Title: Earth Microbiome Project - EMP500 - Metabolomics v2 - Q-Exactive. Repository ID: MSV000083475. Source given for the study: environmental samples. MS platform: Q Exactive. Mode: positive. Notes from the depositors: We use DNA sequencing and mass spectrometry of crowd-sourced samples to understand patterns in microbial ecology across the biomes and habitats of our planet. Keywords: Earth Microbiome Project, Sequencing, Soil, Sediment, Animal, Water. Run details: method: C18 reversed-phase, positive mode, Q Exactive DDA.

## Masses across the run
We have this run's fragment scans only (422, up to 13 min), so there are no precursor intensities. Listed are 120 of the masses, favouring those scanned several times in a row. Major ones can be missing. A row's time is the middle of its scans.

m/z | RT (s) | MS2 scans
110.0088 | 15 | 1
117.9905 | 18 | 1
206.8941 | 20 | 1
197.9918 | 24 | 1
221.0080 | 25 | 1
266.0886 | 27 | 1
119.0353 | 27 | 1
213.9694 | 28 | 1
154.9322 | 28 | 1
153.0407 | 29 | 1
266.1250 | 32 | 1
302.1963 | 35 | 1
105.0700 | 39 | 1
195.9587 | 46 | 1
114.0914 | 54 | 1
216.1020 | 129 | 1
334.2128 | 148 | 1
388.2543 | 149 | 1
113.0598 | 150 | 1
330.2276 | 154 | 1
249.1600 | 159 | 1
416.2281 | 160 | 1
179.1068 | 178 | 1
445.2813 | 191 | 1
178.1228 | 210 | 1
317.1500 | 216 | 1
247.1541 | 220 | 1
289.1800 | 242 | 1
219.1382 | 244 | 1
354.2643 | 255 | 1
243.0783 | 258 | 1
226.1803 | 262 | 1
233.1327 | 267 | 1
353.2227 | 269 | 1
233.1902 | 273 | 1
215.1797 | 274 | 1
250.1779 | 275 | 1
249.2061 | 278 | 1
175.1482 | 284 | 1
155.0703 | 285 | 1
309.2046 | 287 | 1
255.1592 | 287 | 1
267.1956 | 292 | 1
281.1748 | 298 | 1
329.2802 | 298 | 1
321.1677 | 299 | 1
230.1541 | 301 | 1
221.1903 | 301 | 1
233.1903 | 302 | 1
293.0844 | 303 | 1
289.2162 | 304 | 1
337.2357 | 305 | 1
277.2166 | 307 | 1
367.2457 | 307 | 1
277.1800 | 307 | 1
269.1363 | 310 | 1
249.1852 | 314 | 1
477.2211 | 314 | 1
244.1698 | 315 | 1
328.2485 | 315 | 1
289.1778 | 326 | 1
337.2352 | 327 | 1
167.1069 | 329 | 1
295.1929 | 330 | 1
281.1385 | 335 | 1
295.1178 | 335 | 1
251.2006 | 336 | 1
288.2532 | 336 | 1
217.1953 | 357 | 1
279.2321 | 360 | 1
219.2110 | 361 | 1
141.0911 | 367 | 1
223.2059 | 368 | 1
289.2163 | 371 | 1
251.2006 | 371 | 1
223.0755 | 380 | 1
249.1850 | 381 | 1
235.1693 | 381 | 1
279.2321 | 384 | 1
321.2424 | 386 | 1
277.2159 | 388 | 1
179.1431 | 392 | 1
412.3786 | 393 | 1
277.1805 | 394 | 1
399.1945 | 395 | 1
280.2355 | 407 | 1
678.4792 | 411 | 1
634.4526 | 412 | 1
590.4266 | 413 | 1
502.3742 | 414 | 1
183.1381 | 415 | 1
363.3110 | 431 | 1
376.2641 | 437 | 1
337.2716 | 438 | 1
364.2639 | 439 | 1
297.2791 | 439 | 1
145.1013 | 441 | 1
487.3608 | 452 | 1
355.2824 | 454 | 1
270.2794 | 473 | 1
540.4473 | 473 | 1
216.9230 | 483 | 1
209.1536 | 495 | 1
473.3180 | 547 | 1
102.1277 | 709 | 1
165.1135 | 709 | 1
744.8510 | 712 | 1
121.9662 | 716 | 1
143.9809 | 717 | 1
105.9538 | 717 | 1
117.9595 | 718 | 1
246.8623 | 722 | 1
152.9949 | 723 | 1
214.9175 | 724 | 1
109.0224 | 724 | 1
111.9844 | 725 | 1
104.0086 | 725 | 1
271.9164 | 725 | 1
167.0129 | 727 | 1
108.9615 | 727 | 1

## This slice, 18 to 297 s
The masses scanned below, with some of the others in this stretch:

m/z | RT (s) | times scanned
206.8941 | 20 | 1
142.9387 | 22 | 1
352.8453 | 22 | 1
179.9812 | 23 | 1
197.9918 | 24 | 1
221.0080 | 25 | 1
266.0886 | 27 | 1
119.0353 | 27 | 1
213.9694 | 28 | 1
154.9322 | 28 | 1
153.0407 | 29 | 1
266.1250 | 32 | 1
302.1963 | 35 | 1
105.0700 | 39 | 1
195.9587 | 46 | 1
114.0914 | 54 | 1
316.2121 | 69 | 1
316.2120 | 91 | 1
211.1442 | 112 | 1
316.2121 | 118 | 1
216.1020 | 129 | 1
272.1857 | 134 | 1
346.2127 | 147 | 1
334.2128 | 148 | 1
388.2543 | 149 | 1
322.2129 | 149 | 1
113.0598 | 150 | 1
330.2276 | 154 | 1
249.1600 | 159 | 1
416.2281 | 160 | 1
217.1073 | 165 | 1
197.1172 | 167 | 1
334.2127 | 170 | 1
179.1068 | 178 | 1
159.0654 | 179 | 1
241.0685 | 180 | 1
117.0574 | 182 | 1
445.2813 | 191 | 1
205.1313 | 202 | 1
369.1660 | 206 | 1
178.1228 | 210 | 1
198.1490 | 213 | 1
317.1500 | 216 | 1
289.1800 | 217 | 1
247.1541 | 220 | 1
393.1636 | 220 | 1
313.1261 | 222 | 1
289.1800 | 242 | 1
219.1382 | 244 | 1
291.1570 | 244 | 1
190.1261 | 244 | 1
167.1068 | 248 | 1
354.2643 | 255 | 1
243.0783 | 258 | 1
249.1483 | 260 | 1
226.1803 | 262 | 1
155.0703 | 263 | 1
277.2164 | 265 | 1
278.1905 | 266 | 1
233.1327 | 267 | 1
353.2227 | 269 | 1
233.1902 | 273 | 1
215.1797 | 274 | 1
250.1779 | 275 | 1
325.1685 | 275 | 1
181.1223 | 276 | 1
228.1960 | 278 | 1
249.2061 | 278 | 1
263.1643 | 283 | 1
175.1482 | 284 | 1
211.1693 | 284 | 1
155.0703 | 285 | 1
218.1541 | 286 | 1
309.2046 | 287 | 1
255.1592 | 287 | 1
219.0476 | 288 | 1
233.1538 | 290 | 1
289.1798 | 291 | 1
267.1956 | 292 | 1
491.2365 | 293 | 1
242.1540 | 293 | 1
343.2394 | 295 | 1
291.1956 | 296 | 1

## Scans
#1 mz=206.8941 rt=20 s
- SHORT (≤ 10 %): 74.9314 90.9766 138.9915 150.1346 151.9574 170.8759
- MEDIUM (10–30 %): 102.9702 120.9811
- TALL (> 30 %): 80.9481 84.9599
Likely inorganic or metal-containing ion. Estimated probability 0.80.

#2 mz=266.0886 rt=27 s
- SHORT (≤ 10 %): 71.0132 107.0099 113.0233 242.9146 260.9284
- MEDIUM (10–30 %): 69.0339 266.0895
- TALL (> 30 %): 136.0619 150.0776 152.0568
Composition C10H12N5O4+; not identified further. Estimated probability 0.94.
Annotated peaks:
m/z 266.0895 C10H12N5O4+ (precursor)
m/z 152.0568 C5H6N5O+
m/z 150.0776 C6H8N5+
m/z 136.0619 C5H6N5+
m/z 113.0233 C5H5O3+
m/z 69.0339 C4H5O+

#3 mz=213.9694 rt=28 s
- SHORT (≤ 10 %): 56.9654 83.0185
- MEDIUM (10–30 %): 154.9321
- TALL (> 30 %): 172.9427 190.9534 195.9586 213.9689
Likely inorganic or metal-containing ion. Estimated probability 0.80.

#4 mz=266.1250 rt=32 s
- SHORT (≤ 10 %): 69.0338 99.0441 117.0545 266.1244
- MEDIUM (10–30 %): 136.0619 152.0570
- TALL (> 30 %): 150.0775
Likely formula C11H15N5O3 ([M+H]+, ion C11H16N5O3+). Estimated probability 0.96. Likely class: Purine nucleosides.
Annotated peaks:
m/z 266.1244 C11H16N5O3+ (precursor)
m/z 152.0570 C5H6N5O+
m/z 150.0775 C6H8N5+
m/z 136.0619 C5H6N5+
m/z 117.0545 C5H9O3+

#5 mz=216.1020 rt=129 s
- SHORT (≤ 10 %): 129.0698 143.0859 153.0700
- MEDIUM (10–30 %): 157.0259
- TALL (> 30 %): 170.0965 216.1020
Likely formula C13H13NO2 ([M+H]+, ion C13H14NO2+). Estimated probability 0.99.
Ranked candidates for C13H13NO2 [M+H]+:
O=C(O)C12C=NCC(C1)c1ccccc1C2, p=0.09
O=C(O)C1CC2=C(N1)c1ccccc1CC2 (in silico), p=0.03
none of these, p=0.88
Annotated peaks:
m/z 216.1020 C13H14NO2+ (precursor)
m/z 170.0965 C12H12N+ (loss of CH2O2)
m/z 153.0700 C12H9+ (loss of CH5NO2)
m/z 129.0698 C10H9+ (loss of C3H5NO2)

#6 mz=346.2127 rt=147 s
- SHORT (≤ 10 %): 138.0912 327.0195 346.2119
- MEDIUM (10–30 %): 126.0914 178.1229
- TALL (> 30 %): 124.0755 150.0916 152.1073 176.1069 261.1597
Ion formula probably C19H28N3O3+. Estimated probability 0.60.
Annotated peaks:
m/z 346.2119 C19H28N3O3+ (precursor)
m/z 261.1597 C15H21N2O2+ (loss of C4H7NO)
m/z 178.1229 C11H16NO+
m/z 176.1069 C11H14NO+
m/z 152.1073 C9H14NO+
m/z 150.0916 C9H12NO+
m/z 138.0912 C8H12NO+
m/z 126.0914 C7H12NO+
m/z 124.0755 C7H10NO+

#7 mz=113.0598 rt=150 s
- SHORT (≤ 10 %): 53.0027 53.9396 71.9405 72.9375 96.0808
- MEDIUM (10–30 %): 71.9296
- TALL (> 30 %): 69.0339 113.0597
Composition C6H9O2+; not identified further. Estimated probability 1.00.
Ranked candidates for C6H10O3 [M+H-H2O]+:
(Hydroxyethyl)methacrylate, C=C(C)C(=O)OCCO, p=0.31
none of these, p=0.69
Annotated peaks:
m/z 113.0597 C6H9O2+ (precursor)
m/z 69.0339 C4H5O+ (loss of C2H4O)

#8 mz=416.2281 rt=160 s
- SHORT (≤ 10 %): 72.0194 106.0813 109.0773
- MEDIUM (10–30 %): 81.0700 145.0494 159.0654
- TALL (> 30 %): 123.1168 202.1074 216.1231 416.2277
Likely formula C20H33NO8 ([M+H]+, ion C20H34NO8+). Estimated probability 0.91.
Ranked candidates for C20H33NO8 [M+H]+:
COC(=O)CCC(=O)OC1CC(C)(C)N(CCOC(=O)CCC(=O)O)C(C)(C)C1 (in silico), p=0.21
none of these, p=0.79
Annotated peaks:
m/z 416.2277 C20H34NO8+ (precursor)
m/z 216.1231 C10H18NO4+
m/z 202.1074 C9H16NO4+
m/z 159.0654 C7H11O4+
m/z 145.0494 C6H9O4+
m/z 123.1168 C9H15+
m/z 81.0700 C6H9+

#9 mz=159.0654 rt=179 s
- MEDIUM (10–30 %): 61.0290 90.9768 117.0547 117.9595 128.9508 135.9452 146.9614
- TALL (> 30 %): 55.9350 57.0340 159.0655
Ion formula probably C7H11O4+. Estimated probability 0.74.
Ranked candidates:
Glyceryl diacetate, CC(=O)OCC(CO)OC(C)=O as [M+H-H2O]+, p=0.28
(3-acetyloxy-2-hydroxypropyl) acetate, CC(=O)OCC(O)COC(C)=O as [M+H-H2O]+, p=0.06
2-acetyloxyprop-1-enyl acetate, CC(=O)OC=C(C)OC(C)=O as [M+H]+, p=0.03
none of these, p=0.63
Annotated peaks:
m/z 159.0655 C7H11O4+ (precursor)
m/z 117.0547 C5H9O3+ (loss of C2H2O)
m/z 61.0290 C2H5O2+ (loss of C5H6O2)
m/z 57.0340 C3H5O+

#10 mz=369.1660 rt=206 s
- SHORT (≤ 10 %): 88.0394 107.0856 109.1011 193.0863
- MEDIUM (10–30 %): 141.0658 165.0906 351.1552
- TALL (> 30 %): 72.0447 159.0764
Likely formula C17H24N2O7 ([M+H]+, ion C17H25N2O7+). Estimated probability 0.81. Likely class: Carboxylic acids and derivatives.
Annotated peaks:
m/z 351.1552 C17H23N2O6+ (loss of H2O)
m/z 193.0863 C11H13O3+
m/z 165.0906 C10H13O2+
m/z 159.0764 C6H11N2O3+
m/z 141.0658 C6H9N2O2+
m/z 107.0856 C8H11+
m/z 72.0447 C3H6NO+

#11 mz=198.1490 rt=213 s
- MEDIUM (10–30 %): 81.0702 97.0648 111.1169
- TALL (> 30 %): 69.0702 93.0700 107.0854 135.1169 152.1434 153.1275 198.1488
Composition C11H20NO2+; not identified further. Estimated probability 1.00.
Ranked candidates:
azacyclododecane-2,12-dione, O=C1CCCCCCCCCC(=O)N1 as [M+H]+, p=0.09
11-amino-11-oxoundecanoic acid, NC(=O)CCCCCCCCCC(=O)O as [M+H-H2O]+ (in silico), p=0.03
none of these, p=0.88
Annotated peaks:
m/z 198.1488 C11H20NO2+ (precursor)
m/z 153.1275 C10H17O+ (loss of CH3NO)
m/z 152.1434 C10H18N+ (loss of CH2O2)
m/z 135.1169 C10H15+ (loss of CH5NO2)
m/z 111.1169 C8H15+ (loss of C3H5NO2)
m/z 107.0854 C8H11+ (loss of C3H9NO2)
m/z 97.0648 C6H9O+
m/z 93.0700 C7H9+
m/z 81.0702 C6H9+
m/z 69.0702 C5H9+

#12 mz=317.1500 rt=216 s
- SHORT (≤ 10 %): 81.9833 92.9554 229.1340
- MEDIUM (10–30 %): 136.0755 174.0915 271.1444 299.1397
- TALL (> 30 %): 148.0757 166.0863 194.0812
Composition C17H21N2O4+; not identified further. Estimated probability 0.99.
Annotated peaks:
m/z 299.1397 C17H19N2O3+ (loss of H2O)
m/z 271.1444 C16H19N2O2+ (loss of CH2O2)
m/z 229.1340 C14H17N2O+ (loss of C3H4O3)
m/z 194.0812 C10H12NO3+
m/z 174.0915 C11H12NO+
m/z 166.0863 C9H12NO2+
m/z 148.0757 C9H10NO+
m/z 136.0755 C8H10NO+

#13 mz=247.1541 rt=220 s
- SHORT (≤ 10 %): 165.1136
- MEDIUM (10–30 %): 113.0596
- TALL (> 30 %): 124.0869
Ion formula probably C12H23O5+. Another ion of the same compound would help confirm this.

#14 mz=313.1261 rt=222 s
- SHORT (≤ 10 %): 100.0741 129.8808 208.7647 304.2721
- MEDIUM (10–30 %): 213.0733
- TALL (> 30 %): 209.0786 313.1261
Ion formula probably C13H22NaO7+. Estimated probability 0.83.
Ranked candidates for C13H22O7 [M+Na]+:
COC(=O)CC(C)OC(=O)CC(C)OC(=O)CC(C)O, p=0.22
none of these, p=0.78
Annotated peaks:
m/z 313.1261 C13H22NaO7+ (precursor)
m/z 213.0733 C8H14NaO5+
m/z 209.0786 C9H14NaO4+

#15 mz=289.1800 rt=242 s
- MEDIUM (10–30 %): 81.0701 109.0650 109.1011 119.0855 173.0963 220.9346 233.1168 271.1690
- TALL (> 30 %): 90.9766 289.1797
Composition C18H25O3+; not identified further. Estimated probability 1.00.
Annotated peaks:
m/z 289.1797 C18H25O3+ (precursor)
m/z 271.1690 C18H23O2+ (loss of H2O)
m/z 233.1168 C14H17O3+ (loss of C4H8)
m/z 173.0963 C12H13O+
m/z 119.0855 C9H11+
m/z 109.1011 C8H13+
m/z 109.0650 C7H9O+
m/z 81.0701 C6H9+

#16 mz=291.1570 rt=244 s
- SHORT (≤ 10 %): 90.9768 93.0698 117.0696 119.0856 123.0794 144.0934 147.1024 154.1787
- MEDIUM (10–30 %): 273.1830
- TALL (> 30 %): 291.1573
Likely formula C15H24O4 ([M+Na]+, ion C15H24NaO4+). This scan alone may not settle the call. Estimated probability 0.71.
Annotated peaks:
m/z 291.1573 C15H24NaO4+ (precursor)
m/z 147.1024 C7H15O3+
m/z 144.0934 C11H12+•
m/z 119.0856 C9H11+
m/z 117.0696 C9H9+
m/z 93.0698 C7H9+

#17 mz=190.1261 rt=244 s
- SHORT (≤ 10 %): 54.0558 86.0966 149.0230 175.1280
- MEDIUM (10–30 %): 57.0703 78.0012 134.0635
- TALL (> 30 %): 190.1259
Likely formula C9H19NOS ([M+H]+, ion C9H20NOS+). Estimated probability 0.87.
Annotated peaks:
m/z 190.1259 C9H20NOS+ (precursor)
m/z 134.0635 C5H12NOS+ (loss of C4H8)
m/z 86.0966 C5H12N+
m/z 78.0012 CH4NOS+
m/z 57.0703 C4H9+

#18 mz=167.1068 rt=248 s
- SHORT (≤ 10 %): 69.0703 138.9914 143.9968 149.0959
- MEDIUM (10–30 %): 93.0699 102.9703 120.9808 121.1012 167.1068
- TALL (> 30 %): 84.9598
Composition C10H15O2+; not identified further. Some main peaks are unassigned, so the spectrum may be mixed.

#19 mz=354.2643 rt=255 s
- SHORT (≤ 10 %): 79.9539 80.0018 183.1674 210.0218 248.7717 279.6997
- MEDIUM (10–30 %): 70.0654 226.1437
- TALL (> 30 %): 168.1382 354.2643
Composition C20H36NO4+; not identified further. Estimated probability 0.97.
Annotated peaks:
m/z 354.2643 C20H36NO4+ (precursor)
m/z 226.1437 C12H20NO3+
m/z 168.1382 C10H18NO+
m/z 70.0654 C4H8N+

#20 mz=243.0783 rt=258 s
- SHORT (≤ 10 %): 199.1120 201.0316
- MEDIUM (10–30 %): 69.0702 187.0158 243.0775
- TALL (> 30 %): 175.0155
Likely formula C11H15O4P ([M+H]+, ion C11H16O4P+). Estimated probability 0.78.
Ranked candidates for C11H15O4P [M+H]+:
CC1(C)COP(=O)(Oc2ccccc2)OC1, p=0.49
CC1(C)CCOP(=O)(Oc2ccccc2)O1, p=0.08
CC1CC(C)OP(=O)(Oc2ccccc2)O1, p=0.03
none of these, p=0.40
Annotated peaks:
m/z 243.0775 C11H16O4P+ (precursor)
m/z 201.0316 C8H10O4P+ (loss of C3H6)
m/z 187.0158 C7H8O4P+ (loss of C4H8)
m/z 175.0155 C6H8O4P+ (loss of C5H8)
m/z 69.0702 C5H9+

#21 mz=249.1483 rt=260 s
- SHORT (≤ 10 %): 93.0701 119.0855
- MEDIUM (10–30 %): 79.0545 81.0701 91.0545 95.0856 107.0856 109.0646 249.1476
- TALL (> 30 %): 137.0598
Likely formula C15H20O3 ([M+H]+, ion C15H21O3+). Estimated probability 0.83.
Annotated peaks:
m/z 249.1476 C15H21O3+ (precursor)
m/z 137.0598 C8H9O2+
m/z 119.0855 C9H11+
m/z 109.0646 C7H9O+
m/z 107.0856 C8H11+
m/z 95.0856 C7H11+
m/z 93.0701 C7H9+
m/z 91.0545 C7H7+
m/z 81.0701 C6H9+
m/z 79.0545 C6H7+

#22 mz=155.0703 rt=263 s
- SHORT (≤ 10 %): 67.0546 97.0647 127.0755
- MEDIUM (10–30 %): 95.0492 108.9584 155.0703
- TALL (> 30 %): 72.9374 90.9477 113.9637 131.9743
Composition C8H11O3+; not identified further. Some main peaks are unassigned, so the spectrum may be mixed.

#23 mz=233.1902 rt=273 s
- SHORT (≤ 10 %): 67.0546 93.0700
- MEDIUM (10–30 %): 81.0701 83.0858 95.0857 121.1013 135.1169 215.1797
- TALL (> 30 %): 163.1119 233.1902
Composition C16H25O+; not identified further. Estimated probability 1.00.
Annotated peaks:
m/z 233.1902 C16H25O+ (precursor)
m/z 215.1797 C16H23+ (loss of H2O)
m/z 163.1119 C11H15O+ (loss of C5H10)
m/z 135.1169 C10H15+ (loss of C6H10O)
m/z 121.1013 C9H13+
m/z 95.0857 C7H11+
m/z 93.0700 C7H9+
m/z 83.0858 C6H11+
m/z 81.0701 C6H9+
m/z 67.0546 C5H7+

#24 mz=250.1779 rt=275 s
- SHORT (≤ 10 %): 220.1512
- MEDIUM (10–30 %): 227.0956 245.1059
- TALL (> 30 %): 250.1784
Composition C13H25NNaO2+; not identified further. Another ion of the same compound would help confirm this.

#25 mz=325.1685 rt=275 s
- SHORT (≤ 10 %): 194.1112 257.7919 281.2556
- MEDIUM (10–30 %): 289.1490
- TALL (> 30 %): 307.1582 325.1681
Losses from the precursor: H2O to 307.1582. Formula candidates: C14H29O6S+, score 0.11. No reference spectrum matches.

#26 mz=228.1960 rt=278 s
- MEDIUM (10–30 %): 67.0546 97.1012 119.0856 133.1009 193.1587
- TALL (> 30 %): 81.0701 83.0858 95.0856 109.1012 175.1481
Composition C13H26NO2+; not identified further. Estimated probability 1.00. Likely class: Fatty Acyls.
Annotated peaks:
m/z 193.1587 C13H21O+ (loss of H2O + NH3)
m/z 175.1481 C13H19+ (loss of 2 H2O + NH3)
m/z 133.1009 C10H13+
m/z 119.0856 C9H11+
m/z 109.1012 C8H13+
m/z 97.1012 C7H13+
m/z 95.0856 C7H11+
m/z 83.0858 C6H11+
m/z 81.0701 C6H9+
m/z 67.0546 C5H7+

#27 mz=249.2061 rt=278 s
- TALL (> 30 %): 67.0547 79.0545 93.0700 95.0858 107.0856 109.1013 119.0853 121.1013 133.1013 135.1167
Ion formula probably C13H29O4+. The call may need more than this one scan. Estimated probability 0.73.
Annotated peaks:
m/z 135.1167 C10H15+
m/z 133.1013 C10H13+
m/z 121.1013 C9H13+
m/z 119.0853 C9H11+
m/z 109.1013 C8H13+
m/z 107.0856 C8H11+
m/z 95.0858 C7H11+
m/z 93.0700 C7H9+
m/z 79.0545 C6H7+
m/z 67.0547 C5H7+

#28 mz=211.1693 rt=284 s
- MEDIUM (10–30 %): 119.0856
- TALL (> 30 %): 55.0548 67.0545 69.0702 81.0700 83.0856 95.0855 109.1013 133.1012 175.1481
Probably FA 13:1;O, C13H24O3, as [M+H-H2O]+. Estimated probability 0.73.
Annotated peaks:
m/z 175.1481 C13H19+ (loss of 2 H2O)
m/z 133.1012 C10H13+
m/z 109.1013 C8H13+
m/z 95.0855 C7H11+
m/z 83.0856 C6H11+
m/z 81.0700 C6H9+
m/z 69.0702 C5H9+
m/z 67.0545 C5H7+
m/z 55.0548 C4H7+

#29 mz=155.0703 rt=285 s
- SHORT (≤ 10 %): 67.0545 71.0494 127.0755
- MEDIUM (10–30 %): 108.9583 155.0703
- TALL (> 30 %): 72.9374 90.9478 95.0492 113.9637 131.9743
Composition C8H11O3+; not identified further. Some main peaks are unassigned, so the spectrum may be mixed.

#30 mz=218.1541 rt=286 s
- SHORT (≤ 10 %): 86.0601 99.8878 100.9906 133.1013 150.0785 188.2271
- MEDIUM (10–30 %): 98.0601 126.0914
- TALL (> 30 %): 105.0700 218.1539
Likely formula C14H19NO ([M+H]+, ion C14H20NO+). Estimated probability 0.91.
Ranked candidates for C14H19NO [M+H]+:
1-[3-(4-methylphenyl)propyl]pyrrolidin-2-one, Cc1ccc(CCCN2CCCC2=O)cc1, p=0.35
Cc1cccc(CCCN2CCCC2=O)c1 (in silico), p=0.03
none of these, p=0.62
Annotated peaks:
m/z 218.1539 C14H20NO+ (precursor)
m/z 133.1013 C10H13+ (loss of C4H7NO)
m/z 126.0914 C7H12NO+ (loss of C7H8)
m/z 105.0700 C8H9+
m/z 98.0601 C5H8NO+
m/z 86.0601 C4H8NO+

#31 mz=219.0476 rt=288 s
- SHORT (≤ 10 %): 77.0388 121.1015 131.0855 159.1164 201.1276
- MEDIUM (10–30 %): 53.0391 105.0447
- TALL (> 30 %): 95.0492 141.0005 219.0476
Likely Diphenylsulfone, O=S(=O)(c1ccccc1)c1ccccc1 (C12H10O2S, [M+H]+). Estimated probability 0.88. Likely class: Benzene and substituted derivatives.
Ranked candidates for C12H10O2S [M+H]+:
Diphenylsulfone, O=S(=O)(c1ccccc1)c1ccccc1, p=0.88
none of these, p=0.12
Annotated peaks:
m/z 219.0476 C12H11O2S+ (precursor)
m/z 141.0005 C6H5O2S+ (loss of C6H6)
m/z 131.0855 C10H11+ (loss of C2O2S)
m/z 95.0492 C6H7O+
m/z 77.0388 C6H5+ phenyl
m/z 53.0391 C4H5+

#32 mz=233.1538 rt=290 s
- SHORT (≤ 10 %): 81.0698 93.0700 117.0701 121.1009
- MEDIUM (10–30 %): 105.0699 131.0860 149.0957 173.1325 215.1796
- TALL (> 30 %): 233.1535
Composition C15H21O2+; not identified further. Estimated probability 1.00.
Annotated peaks:
m/z 233.1535 C15H21O2+ (precursor)
m/z 173.1325 C13H17+ (loss of C2H4O2)
m/z 149.0957 C10H13O+ (loss of C5H8O)
m/z 131.0860 C10H11+
m/z 121.1009 C9H13+
m/z 117.0701 C9H9+
m/z 105.0699 C8H9+
m/z 93.0700 C7H9+
m/z 81.0698 C6H9+

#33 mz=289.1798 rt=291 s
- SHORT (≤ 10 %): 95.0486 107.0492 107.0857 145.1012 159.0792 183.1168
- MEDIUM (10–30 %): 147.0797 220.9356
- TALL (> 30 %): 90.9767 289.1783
Composition C18H25O3+; not identified further. This scan alone may not settle the call. Some main peaks are unassigned, so the spectrum may be mixed.

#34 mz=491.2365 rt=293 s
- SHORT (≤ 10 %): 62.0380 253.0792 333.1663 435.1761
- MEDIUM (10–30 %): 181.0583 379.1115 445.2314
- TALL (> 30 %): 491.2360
Losses from the precursor: CH2O2 to 445.2314. Formula candidates: C23H36N2NaO8+, score 0.34. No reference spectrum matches.

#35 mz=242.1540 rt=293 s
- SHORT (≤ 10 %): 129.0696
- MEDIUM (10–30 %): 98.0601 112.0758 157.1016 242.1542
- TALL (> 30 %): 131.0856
Composition C16H20NO+; not identified further. Estimated probability 1.00.
Annotated peaks:
m/z 242.1542 C16H20NO+ (precursor)
m/z 157.1016 C12H13+ (loss of C4H7NO)
m/z 131.0856 C10H11+
m/z 129.0696 C10H9+
m/z 112.0758 C6H10NO+
m/z 98.0601 C5H8NO+

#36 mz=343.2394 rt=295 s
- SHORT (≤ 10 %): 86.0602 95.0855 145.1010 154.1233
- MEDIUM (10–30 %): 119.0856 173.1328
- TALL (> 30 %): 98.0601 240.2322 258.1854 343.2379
By mass alone: 173.1328 C13H17+, 119.0856 C9H11+, 98.0601 C5H8NO+, 86.0602 C4H8NO+. Formula: undetermined. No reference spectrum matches.

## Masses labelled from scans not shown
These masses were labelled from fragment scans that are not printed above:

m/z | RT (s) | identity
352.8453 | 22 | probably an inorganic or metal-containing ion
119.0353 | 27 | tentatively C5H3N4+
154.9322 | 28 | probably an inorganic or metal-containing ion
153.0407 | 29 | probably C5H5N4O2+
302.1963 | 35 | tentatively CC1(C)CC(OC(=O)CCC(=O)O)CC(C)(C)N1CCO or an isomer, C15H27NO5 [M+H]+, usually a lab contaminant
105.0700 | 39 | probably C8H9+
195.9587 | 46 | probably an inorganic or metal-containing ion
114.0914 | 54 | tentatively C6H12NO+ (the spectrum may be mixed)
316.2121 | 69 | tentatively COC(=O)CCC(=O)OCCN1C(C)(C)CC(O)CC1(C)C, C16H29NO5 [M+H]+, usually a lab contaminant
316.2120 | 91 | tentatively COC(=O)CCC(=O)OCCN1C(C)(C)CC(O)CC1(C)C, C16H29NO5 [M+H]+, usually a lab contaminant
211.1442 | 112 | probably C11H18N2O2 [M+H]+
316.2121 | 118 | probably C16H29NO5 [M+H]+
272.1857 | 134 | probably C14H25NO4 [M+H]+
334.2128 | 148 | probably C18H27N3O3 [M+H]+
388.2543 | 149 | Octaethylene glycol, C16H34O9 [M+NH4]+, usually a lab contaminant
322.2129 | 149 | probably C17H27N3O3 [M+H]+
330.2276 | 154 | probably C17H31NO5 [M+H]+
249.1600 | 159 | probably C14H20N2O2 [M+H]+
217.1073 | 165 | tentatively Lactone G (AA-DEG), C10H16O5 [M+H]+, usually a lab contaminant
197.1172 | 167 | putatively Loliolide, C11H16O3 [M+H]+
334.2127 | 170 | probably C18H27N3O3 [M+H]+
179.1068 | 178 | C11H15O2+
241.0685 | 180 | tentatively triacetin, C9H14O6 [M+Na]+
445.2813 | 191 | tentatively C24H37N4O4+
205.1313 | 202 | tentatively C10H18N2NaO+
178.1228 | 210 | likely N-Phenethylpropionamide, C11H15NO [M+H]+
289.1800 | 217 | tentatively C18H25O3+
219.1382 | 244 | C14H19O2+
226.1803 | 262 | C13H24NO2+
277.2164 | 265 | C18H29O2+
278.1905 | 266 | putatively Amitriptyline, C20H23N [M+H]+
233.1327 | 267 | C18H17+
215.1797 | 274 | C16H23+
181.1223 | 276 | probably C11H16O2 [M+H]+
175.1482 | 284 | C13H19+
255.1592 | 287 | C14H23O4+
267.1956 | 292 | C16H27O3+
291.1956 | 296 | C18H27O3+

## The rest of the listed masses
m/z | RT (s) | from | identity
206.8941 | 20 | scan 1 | probably an inorganic or metal-containing ion
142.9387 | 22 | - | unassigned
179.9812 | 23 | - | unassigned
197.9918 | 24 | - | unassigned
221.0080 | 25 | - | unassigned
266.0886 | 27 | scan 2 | C10H12N5O4+
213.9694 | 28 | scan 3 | probably an inorganic or metal-containing ion
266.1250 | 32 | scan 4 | probably C11H15N5O3 [M+H]+
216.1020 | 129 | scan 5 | probably C13H13NO2 [M+H]+
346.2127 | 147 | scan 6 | tentatively C19H28N3O3+
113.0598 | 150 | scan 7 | C6H9O2+
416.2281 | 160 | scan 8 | probably C20H33NO8 [M+H]+
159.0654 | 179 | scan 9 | tentatively C7H11O4+
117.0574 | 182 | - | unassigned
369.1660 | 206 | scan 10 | probably C17H24N2O7 [M+H]+
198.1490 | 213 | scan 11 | C11H20NO2+
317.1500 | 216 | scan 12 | C17H21N2O4+
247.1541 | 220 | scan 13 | tentatively C12H23O5+
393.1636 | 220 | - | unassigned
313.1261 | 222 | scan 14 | tentatively C13H22NaO7+
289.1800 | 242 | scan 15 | C18H25O3+
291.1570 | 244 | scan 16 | probably C15H24O4 [M+Na]+
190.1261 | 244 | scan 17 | probably C9H19NOS [M+H]+
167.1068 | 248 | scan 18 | probably C10H15O2+ (the spectrum may be mixed)
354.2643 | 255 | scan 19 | C20H36NO4+
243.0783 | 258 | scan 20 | probably C11H15O4P [M+H]+
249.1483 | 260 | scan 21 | probably C15H20O3 [M+H]+
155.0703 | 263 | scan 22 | probably C8H11O3+ (the spectrum may be mixed)
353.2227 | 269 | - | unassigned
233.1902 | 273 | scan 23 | C16H25O+
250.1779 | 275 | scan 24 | probably C13H25NNaO2+
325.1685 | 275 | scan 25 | unassigned
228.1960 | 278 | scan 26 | C13H26NO2+
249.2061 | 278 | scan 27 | tentatively C13H29O4+
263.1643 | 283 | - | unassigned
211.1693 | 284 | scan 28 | likely FA 13:1;O, C13H24O3 [M+H-H2O]+
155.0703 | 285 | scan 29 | probably C8H11O3+ (the spectrum may be mixed)
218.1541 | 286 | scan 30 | probably C14H19NO [M+H]+
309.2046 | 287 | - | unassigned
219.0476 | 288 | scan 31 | likely Diphenylsulfone, C12H10O2S [M+H]+, usually a lab contaminant
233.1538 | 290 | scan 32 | C15H21O2+
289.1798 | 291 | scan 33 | probably C18H25O3+ (the spectrum may be mixed)
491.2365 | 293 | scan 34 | unassigned
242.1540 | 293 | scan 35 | C16H20NO+
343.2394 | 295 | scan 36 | unassigned